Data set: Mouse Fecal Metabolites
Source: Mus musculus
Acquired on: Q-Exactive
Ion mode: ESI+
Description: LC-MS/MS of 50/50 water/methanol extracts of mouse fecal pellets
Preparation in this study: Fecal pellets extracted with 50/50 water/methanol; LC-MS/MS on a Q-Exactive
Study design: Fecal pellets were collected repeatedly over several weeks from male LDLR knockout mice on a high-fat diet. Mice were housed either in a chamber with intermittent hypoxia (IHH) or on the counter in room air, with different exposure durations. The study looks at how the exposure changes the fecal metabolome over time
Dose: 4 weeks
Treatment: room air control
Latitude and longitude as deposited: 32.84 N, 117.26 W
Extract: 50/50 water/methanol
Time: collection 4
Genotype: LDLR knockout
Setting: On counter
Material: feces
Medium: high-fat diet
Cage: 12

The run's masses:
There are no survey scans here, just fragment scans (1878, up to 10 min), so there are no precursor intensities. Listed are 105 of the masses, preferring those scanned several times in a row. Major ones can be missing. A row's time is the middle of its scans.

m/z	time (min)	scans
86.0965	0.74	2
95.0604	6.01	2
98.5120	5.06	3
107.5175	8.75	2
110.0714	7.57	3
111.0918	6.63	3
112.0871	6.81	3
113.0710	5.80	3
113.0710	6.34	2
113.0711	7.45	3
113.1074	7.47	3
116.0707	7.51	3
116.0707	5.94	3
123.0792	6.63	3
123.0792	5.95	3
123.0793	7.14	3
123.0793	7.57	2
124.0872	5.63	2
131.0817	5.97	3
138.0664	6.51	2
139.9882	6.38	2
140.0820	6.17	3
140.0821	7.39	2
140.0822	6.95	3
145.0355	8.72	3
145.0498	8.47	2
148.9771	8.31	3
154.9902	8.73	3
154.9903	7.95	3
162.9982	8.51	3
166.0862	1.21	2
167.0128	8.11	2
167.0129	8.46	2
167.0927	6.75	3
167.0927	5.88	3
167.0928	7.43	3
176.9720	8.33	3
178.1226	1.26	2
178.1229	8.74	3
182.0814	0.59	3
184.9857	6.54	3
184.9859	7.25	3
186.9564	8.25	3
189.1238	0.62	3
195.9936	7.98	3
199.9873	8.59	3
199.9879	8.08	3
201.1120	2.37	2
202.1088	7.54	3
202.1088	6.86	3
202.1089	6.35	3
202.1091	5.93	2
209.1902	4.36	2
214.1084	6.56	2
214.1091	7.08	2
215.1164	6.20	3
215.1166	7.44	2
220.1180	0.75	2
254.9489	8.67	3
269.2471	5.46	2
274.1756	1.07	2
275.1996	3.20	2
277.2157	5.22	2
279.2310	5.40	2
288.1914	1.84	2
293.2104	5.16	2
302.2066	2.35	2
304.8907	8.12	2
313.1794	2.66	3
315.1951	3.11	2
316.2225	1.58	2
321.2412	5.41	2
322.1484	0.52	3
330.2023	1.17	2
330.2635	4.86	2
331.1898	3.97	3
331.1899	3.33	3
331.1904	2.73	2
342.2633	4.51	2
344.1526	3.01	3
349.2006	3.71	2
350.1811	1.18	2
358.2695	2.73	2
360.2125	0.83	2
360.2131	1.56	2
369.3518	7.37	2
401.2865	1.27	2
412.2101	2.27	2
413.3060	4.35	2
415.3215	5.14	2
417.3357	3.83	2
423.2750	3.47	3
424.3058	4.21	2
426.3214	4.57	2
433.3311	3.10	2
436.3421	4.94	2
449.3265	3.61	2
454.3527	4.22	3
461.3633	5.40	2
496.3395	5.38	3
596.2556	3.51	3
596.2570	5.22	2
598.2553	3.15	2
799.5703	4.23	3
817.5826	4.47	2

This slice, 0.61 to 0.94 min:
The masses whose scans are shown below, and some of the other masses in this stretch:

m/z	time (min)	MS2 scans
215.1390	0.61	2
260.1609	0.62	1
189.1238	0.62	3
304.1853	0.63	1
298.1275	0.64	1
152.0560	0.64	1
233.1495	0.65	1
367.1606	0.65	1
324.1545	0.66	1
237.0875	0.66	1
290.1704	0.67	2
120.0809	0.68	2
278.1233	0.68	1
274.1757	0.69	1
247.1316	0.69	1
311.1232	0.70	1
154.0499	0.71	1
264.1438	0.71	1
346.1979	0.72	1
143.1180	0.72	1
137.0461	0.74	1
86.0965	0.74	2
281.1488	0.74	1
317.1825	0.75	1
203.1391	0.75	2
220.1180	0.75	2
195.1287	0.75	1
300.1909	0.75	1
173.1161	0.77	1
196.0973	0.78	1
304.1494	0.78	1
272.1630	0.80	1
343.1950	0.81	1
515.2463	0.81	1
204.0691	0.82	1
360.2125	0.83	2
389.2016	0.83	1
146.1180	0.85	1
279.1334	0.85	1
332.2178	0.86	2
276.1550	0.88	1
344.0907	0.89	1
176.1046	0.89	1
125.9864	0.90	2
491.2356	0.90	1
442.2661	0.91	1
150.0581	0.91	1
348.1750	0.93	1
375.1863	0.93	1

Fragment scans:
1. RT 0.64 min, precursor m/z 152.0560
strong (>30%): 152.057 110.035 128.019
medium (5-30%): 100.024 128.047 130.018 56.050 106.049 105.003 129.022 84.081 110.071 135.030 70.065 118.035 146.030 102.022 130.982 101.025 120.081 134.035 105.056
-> The ion is C5H6N5O+.

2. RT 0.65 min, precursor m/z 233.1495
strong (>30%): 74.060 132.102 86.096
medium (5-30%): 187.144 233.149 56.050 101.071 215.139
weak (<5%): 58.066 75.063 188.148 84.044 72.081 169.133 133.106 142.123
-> Ion C10H21N2O4+, likely [M+H]+ of C10H20N2O4; structure open. Estimated probability 0.99. Class: Carboxylic acids and derivatives.
Assigned peaks:
- 56.050 = C3H6N+
- 74.060 = C3H8NO+
- 86.096 = C5H12N+
- 101.071 = C4H9N2O+
- 132.102 = C6H14NO2+
- 187.144 = C9H19N2O2+ (CH2O2 lost)
- 215.139 = C10H19N2O3+ (H2O lost)
- 233.149 = precursor

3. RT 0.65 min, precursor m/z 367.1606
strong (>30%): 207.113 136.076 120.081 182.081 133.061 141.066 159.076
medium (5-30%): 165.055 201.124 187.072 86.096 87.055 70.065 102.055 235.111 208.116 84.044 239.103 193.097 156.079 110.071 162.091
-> Tentatively Ser-Phe-Asn, NC(=O)CC(NC(=O)C(Cc1ccccc1)NC(=O)C(N)CO)C(=O)O or a related isomer (C16H22N4O6, [M+H]+). Estimated probability 0.53. Class: Polypeptides.
Assigned peaks:
- 70.065 = C4H8N+
- 84.044 = C4H6NO+
- 86.096 = C5H12N+
- 87.055 = C3H7N2O+
- 102.055 = C4H8NO2+
- 110.071 = C5H8N3+
- 120.081 = C8H10N+
- 133.061 = C4H9N2O3+
- 136.076 = C8H10NO+
- 141.066 = C6H9N2O2+
- 159.076 = C6H11N2O3+
- 162.091 = C10H12NO+
- 165.055 = C9H9O3+
- 182.081 = C9H12NO3+
- 187.072 = C7H11N2O4+
- 193.097 = C10H13N2O2+
- 201.124 = C9H17N2O3+
- 207.113 = C11H15N2O2+
- 235.111 = C15H13N3+•
- 239.103 = C11H15N2O4+

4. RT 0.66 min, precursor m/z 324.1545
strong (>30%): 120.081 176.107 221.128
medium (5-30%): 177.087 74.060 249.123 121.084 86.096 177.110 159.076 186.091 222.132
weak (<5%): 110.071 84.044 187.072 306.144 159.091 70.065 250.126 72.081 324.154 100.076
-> Tentatively Phe-Thr-Gly, CC(O)C(NC(=O)C(N)Cc1ccccc1)C(=O)NCC(=O)O or a related isomer (C15H21N3O5, [M+H]+). Estimated probability 0.54.
Assigned peaks:
- 74.060 = C3H8NO+
- 86.096 = C5H12N+
- 110.071 = C5H8N3+
- 120.081 = C8H10N+
- 159.076 = C6H11N2O3+
- 176.107 = C11H14NO+
- 177.087 = C6H13N2O4+
- 186.091 = C12H12NO+
- 221.128 = C12H17N2O2+
- 249.123 = C13H17N2O3+ (C2H5NO2 lost)
- 324.154 = precursor

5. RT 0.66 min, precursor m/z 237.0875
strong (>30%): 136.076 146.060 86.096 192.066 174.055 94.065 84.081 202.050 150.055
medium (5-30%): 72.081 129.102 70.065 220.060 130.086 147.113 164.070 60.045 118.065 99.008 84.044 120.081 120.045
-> Level 3: C11H12N2O4 | [M+H]+ | Formylkynurenine or isomer | OC(=O)C(N)CC(=O)c1ccccc1NC=O. Belongs to Organic oxygen compounds > Organooxygen compounds.
Assigned peaks:
- 70.065 = C4H8N+
- 84.081 = C5H10N+
- 94.065 = C6H8N+
- 99.008 = C4H3O3+
- 118.065 = C8H8N+
- 120.045 = C7H6NO+
- 136.076 = C8H10NO+
- 146.060 = C9H8NO+ (C2H5NO3 lost)
- 150.055 = C8H8NO2+ (C3H5NO2 lost)
- 164.070 = C9H10NO2+ (C2H3NO2 lost)
- 174.055 = C10H8NO2+ (CH5NO2 lost)
- 192.066 = C10H10NO3+ (CH3NO lost)
- 202.050 = C11H8NO3+ (H2O + NH3 lost)
- 220.060 = C11H10NO4+ (NH3 lost)

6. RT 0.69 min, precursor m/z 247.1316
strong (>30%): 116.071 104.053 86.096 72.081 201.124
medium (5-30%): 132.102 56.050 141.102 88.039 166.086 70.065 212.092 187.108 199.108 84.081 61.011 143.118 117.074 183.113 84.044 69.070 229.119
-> Tentatively aspartylleucine, CC(C)CC(NC(=O)C(N)CC(=O)O)C(=O)O or a related isomer (C10H18N2O5, [M+H]+). Estimated probability 0.58. Class: Carboxylic acids and derivatives.
Assigned peaks:
- 56.050 = C3H6N+
- 69.070 = C5H9+
- 70.065 = C4H8N+
- 72.081 = C4H10N+
- 84.044 = C4H6NO+
- 84.081 = C5H10N+
- 86.096 = C5H12N+
- 88.039 = C3H6NO2+
- 116.071 = C5H10NO2+
- 132.102 = C6H14NO2+
- 141.102 = C7H13N2O+
- 143.118 = C7H15N2O+
- 166.086 = C9H12NO2+
- 183.113 = C9H15N2O2+ (CH2O2 + H2O lost)
- 187.108 = C8H15N2O3+ (C2H4O2 lost)
- 199.108 = C9H15N2O3+ (CH4O2 lost)
- 201.124 = C9H17N2O3+ (CH2O2 lost)
- 212.092 = C10H14NO4+ (H2O + NH3 lost)
- 229.119 = C10H17N2O4+ (H2O lost)

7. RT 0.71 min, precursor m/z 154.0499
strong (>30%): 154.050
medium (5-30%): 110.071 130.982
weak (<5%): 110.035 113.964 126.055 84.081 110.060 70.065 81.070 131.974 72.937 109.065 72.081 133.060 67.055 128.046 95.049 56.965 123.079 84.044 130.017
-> Ion formula probably C7H8NO3+. May be an in-source fragment.

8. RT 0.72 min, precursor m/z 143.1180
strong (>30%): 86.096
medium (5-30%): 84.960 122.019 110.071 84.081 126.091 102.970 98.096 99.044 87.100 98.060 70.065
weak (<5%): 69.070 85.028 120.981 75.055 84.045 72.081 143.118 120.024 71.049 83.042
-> Ion formula probably C7H15N2O+. Estimated probability 0.81.
Assigned peaks:
- 69.070 = C5H9+ (C2H6N2O lost)
- 70.065 = C4H8N+ (C3H7NO lost)
- 84.081 = C5H10N+ (C2H5NO lost)
- 86.096 = C5H12N+ (C2H3NO lost)
- 98.060 = C5H8NO+ (C2H7N lost)
- 98.096 = C6H12N+ (CH3NO lost)
- 126.091 = C7H12NO+ (NH3 lost)
- 143.118 = precursor

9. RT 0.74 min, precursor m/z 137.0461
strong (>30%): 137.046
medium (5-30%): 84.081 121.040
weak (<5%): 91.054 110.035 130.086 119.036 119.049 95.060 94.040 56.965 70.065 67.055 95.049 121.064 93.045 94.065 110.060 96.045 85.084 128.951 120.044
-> Ion C5H5N4O+, likely [M+H]+ of C5H4N4O; structure open.

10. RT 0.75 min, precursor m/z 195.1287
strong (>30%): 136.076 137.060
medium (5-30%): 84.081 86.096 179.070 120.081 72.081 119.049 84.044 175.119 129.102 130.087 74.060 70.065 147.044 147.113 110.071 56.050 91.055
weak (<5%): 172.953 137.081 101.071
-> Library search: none. No confident formula. By mass alone: 86.096 C5H12N+, 74.060 C3H8NO+, 72.081 C4H10N+.

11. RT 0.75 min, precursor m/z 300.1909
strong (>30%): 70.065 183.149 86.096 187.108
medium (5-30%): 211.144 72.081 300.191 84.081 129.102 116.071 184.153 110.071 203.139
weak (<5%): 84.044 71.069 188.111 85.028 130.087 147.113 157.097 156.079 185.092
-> Ion C14H26N3O4+, likely [M+H]+ of C14H25N3O4; structure open. Estimated probability 0.96.
Assigned peaks:
- 70.065 = C4H8N+
- 72.081 = C4H10N+
- 84.044 = C4H6NO+
- 84.081 = C5H10N+
- 86.096 = C5H12N+
- 110.071 = C5H8N3+
- 116.071 = C5H10NO2+
- 129.102 = C6H13N2O+
- 183.149 = C10H19N2O+
- 187.108 = C8H15N2O3+
- 203.139 = C9H19N2O3+ (C5H7NO lost)
- 211.144 = C11H19N2O2+ (C3H7NO2 lost)
- 300.191 = precursor
Possible structures for C14H25N3O4 [M+H]+ (probability):
- Ile-Pro-Ala, CCC(C)C(N)C(=O)N1CCCC1C(=O)NC(C)C(=O)O: 0.16
- Leu-Pro-Ala, CC(C)CC(N)C(=O)N1CCCC1C(=O)NC(C)C(=O)O: 0.11
- something else: 0.73

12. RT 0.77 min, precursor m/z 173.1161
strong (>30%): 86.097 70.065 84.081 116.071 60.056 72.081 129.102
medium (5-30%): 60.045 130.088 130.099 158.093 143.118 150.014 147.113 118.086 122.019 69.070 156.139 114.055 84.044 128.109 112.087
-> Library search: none. No confident formula. By mass alone: 118.086 C5H12NO2+, 116.071 C5H10NO2+, 114.055 C5H8NO2+, 69.070 C5H9+.

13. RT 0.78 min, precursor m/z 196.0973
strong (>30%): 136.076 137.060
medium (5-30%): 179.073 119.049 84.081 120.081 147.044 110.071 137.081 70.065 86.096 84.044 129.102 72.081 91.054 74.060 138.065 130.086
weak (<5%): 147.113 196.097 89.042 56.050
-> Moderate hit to Tyrosine methyl ester, COC(=O)C(N)Cc1ccc(O)cc1; C10H13NO3 as [M+H]+. The formula is firmer than the structure. (Organic acids and derivatives / Carboxylic acids and derivatives).
Assigned peaks:
- 91.054 = C7H7+
- 119.049 = C8H7O+ (C2H7NO2 lost)
- 136.076 = C8H10NO+ (C2H4O2 lost)
- 137.060 = C8H9O2+ (C2H5NO lost)
- 147.044 = C9H7O2+
- 196.097 = precursor

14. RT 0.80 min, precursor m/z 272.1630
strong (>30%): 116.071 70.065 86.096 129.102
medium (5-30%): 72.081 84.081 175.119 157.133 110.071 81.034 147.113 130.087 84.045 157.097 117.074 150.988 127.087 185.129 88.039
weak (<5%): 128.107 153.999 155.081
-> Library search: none. Formula candidates: C17H22NO2+ 0.15. By mass alone: 116.071 C5H10NO2+, 88.039 C3H6NO2+, 86.096 C5H12N+, 84.081 C5H10N+, 84.045 C4H6NO+, 72.081 C4H10N+, 70.065 C4H8N+.

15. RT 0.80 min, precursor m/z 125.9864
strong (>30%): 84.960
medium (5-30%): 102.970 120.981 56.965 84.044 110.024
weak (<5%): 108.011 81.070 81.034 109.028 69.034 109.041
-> Reads as calcium adduct ion (CaC3H4NO2+). Estimated probability 0.65.

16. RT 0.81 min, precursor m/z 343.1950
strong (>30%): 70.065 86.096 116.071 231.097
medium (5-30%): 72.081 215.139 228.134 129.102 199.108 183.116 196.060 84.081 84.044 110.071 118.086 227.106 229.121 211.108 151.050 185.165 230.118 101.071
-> Tentatively Leu-Asn-Pro, CC(C)CC(N)C(=O)NC(CC(N)=O)C(=O)N1CCCC1C(=O)O or a related isomer (C15H26N4O5, [M+H]+). Estimated probability 0.52.
Assigned peaks:
- 70.065 = C4H8N+
- 72.081 = C4H10N+
- 84.044 = C4H6NO+
- 84.081 = C5H10N+
- 86.096 = C5H12N+
- 101.071 = C4H9N2O+
- 110.071 = C5H8N3+
- 116.071 = C5H10NO2+
- 118.086 = C5H12NO2+
- 129.102 = C6H13N2O+
- 151.050 = C7H7N2O2+
- 185.165 = C10H21N2O+
- 196.060 = C9H10NO4+
- 199.108 = C9H15N2O3+
- 211.108 = C10H15N2O3+
- 215.139 = C10H19N2O3+
- 228.134 = C10H18N3O3+
- 230.118 = C14H16NO2+
- 231.097 = C9H15N2O5+
Possible structures for C15H26N4O5 [M+H]+ (probability):
- Leu-Asn-Pro, CC(C)CC(N)C(=O)NC(CC(N)=O)C(=O)N1CCCC1C(=O)O: 0.12
- Ile-Asn-Pro, CCC(C)C(N)C(=O)NC(CC(N)=O)C(=O)N1CCCC1C(=O)O: 0.06
- something else: 0.82

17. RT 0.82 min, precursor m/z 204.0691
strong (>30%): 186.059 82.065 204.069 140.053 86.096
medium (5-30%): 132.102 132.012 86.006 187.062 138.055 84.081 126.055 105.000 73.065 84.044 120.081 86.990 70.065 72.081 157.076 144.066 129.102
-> Ion formula probably C8H14NO3S+. Estimated probability 0.70.
Assigned peaks:
- 70.065 = C4H8N+
- 72.081 = C4H10N+
- 73.065 = C4H9O+
- 82.065 = C5H8N+
- 84.044 = C4H6NO+
- 84.081 = C5H10N+
- 86.006 = C3H4NS+
- 86.096 = C5H12N+
- 86.990 = C3H3OS+
- 105.000 = C3H5O2S+ (C5H9NO lost)
- 120.081 = C8H10N+
- 126.055 = C6H8NO2+ (C2H6OS lost)
- 132.012 = C4H6NO2S+ (C4H8O lost)
- 132.102 = C6H14NO2+ (C2OS lost)
- 138.055 = C7H8NO2+
- 140.053 = C7H10NS+ (CH2O2 + H2O lost)
- 144.066 = C6H10NO3+ (C2H4S lost)
- 186.059 = C8H12NO2S+ (H2O lost)
- 204.069 = precursor

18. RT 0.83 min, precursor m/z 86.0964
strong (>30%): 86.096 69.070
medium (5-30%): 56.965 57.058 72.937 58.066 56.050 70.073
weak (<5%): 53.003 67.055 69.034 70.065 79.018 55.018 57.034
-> Ion C5H12N+, likely [M+H]+ of C5H11N; structure open. This scan alone may not settle the call. Estimated probability 0.70.
Assigned peaks:
- 56.050 = C3H6N+ (C2H6 lost)
- 58.066 = C3H8N+ (C2H4 lost)
- 69.070 = C5H9+ (NH3 lost)
- 86.096 = precursor
Possible structures for C5H11N [M+H]+ (probability):
- Piperidine, C1CCNCC1: 0.14
- pentan-2-imine, CCCC(C)=N: 0.06
- something else: 0.80

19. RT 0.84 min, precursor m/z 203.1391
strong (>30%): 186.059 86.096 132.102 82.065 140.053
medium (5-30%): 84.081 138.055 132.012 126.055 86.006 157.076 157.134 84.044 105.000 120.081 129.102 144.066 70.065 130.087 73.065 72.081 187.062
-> Ion C9H19N2O3+, likely [M+H]+ of C9H18N2O3; structure open. Estimated probability 0.90. Class: Carboxylic acids and derivatives.
Assigned peaks:
- 70.065 = C4H8N+
- 72.081 = C4H10N+
- 73.065 = C4H9O+
- 82.065 = C5H8N+
- 84.044 = C4H6NO+
- 84.081 = C5H10N+
- 86.096 = C5H12N+
- 120.081 = C8H10N+
- 126.055 = C6H8NO2+
- 129.102 = C6H13N2O+ (C3H6O2 lost)
- 130.087 = C6H12NO2+ (C3H7NO lost)
- 132.102 = C6H14NO2+ (C3H5NO lost)
- 144.066 = C6H10NO3+ (C3H9N lost)
- 157.134 = C8H17N2O+ (CH2O2 lost)
Possible structures for C9H18N2O3 [M+H]+ (probability):
- Ala-Ile, CCC(C)C(NC(=O)C(C)N)C(=O)O: 0.10
- 2-(3-aminopropanoylamino)-3-methylpentanoic acid, CCC(C)C(NC(=O)CCN)C(=O)O: 0.09
- Ala-Leu, CC(C)CC(NC(=O)C(C)N)C(=O)O: 0.08
- something else: 0.73

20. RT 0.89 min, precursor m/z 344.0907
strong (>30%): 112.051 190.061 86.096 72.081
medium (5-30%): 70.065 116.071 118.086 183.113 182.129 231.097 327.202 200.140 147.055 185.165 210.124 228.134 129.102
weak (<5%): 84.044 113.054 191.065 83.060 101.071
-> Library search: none. Formula candidates: C13H18N3O6S+ 0.29. By mass alone: 118.086 C5H12NO2+, 116.071 C5H10NO2+, 86.096 C5H12N+, 72.081 C4H10N+, 70.065 C4H8N+.

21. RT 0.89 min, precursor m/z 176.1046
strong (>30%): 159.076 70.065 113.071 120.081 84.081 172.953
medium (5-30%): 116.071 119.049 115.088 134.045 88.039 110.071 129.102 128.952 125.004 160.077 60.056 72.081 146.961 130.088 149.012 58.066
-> [M+H]+ of C6H13N3O3; best candidate, uncertain: Citrulline, NC(=O)NCCCC(N)C(=O)O. Estimated probability 0.68. Class: Carboxylic acids and derivatives.
Assigned peaks:
- 58.066 = C3H8N+
- 70.065 = C4H8N+
- 72.081 = C4H10N+
- 84.081 = C5H10N+ (CH4N2O3 lost)
- 88.039 = C3H6NO2+ (C3H8N2O lost)
- 110.071 = C5H8N3+
- 113.071 = C5H9N2O+ (CH5NO2 lost)
- 116.071 = C5H10NO2+ (CH4N2O lost)
- 159.076 = C6H11N2O3+ (NH3 lost)
Possible structures for C6H13N3O3 [M+H]+ (probability):
- Citrulline, NC(=O)NCCCC(N)C(=O)O: 0.68
- something else: 0.32

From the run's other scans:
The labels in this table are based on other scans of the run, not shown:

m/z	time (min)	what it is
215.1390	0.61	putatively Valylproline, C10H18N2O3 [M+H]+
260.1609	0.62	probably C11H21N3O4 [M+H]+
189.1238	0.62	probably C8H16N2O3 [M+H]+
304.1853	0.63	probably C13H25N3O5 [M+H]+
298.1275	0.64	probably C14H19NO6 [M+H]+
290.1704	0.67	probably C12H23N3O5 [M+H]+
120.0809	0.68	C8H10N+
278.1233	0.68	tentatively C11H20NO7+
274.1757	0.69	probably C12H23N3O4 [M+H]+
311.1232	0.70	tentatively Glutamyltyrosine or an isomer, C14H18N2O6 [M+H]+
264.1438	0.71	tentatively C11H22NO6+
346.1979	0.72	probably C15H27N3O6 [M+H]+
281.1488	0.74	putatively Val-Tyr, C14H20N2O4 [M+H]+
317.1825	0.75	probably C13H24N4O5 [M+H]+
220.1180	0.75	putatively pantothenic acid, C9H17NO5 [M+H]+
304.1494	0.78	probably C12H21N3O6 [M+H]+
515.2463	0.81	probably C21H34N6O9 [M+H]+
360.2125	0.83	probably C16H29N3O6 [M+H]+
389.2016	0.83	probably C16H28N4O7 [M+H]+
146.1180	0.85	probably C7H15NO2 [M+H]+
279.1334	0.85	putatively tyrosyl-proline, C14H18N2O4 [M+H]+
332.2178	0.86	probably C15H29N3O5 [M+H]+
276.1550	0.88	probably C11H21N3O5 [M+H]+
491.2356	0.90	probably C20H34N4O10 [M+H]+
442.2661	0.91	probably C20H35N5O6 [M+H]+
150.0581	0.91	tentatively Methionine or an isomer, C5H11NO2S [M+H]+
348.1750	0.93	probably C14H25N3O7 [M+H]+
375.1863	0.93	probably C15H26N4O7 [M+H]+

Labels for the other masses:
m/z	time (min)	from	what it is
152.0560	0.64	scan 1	probably C5H6N5O+
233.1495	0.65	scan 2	probably C10H20N2O4 [M+H]+
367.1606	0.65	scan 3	tentatively Ser-Phe-Asn or an isomer, C16H22N4O6 [M+H]+
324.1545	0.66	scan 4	tentatively Phe-Thr-Gly or an isomer, C15H21N3O5 [M+H]+
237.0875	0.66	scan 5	tentatively Formylkynurenine or an isomer, C11H12N2O4 [M+H]+
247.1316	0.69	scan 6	tentatively aspartylleucine or an isomer, C10H18N2O5 [M+H]+
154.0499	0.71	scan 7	tentatively C7H8NO3+
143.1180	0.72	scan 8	tentatively C7H15N2O+
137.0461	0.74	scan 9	probably C5H4N4O [M+H]+
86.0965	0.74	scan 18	probably C5H11N [M+H]+
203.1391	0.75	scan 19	probably C9H18N2O3 [M+H]+
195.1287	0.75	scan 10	no label
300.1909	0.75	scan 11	probably C14H25N3O4 [M+H]+
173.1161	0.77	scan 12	no label
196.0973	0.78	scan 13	tentatively Tyrosine methyl ester or an isomer, C10H13NO3 [M+H]+
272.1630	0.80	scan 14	no label
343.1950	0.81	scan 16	tentatively Leu-Asn-Pro or an isomer, C15H26N4O5 [M+H]+
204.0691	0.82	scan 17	tentatively C8H14NO3S+
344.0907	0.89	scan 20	no label
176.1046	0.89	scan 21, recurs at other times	tentatively Citrulline, C6H13N3O3 [M+H]+ (perhaps background, or a peak's tail)
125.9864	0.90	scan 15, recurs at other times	probably a calcium adduct ion (perhaps background, or a peak's tail)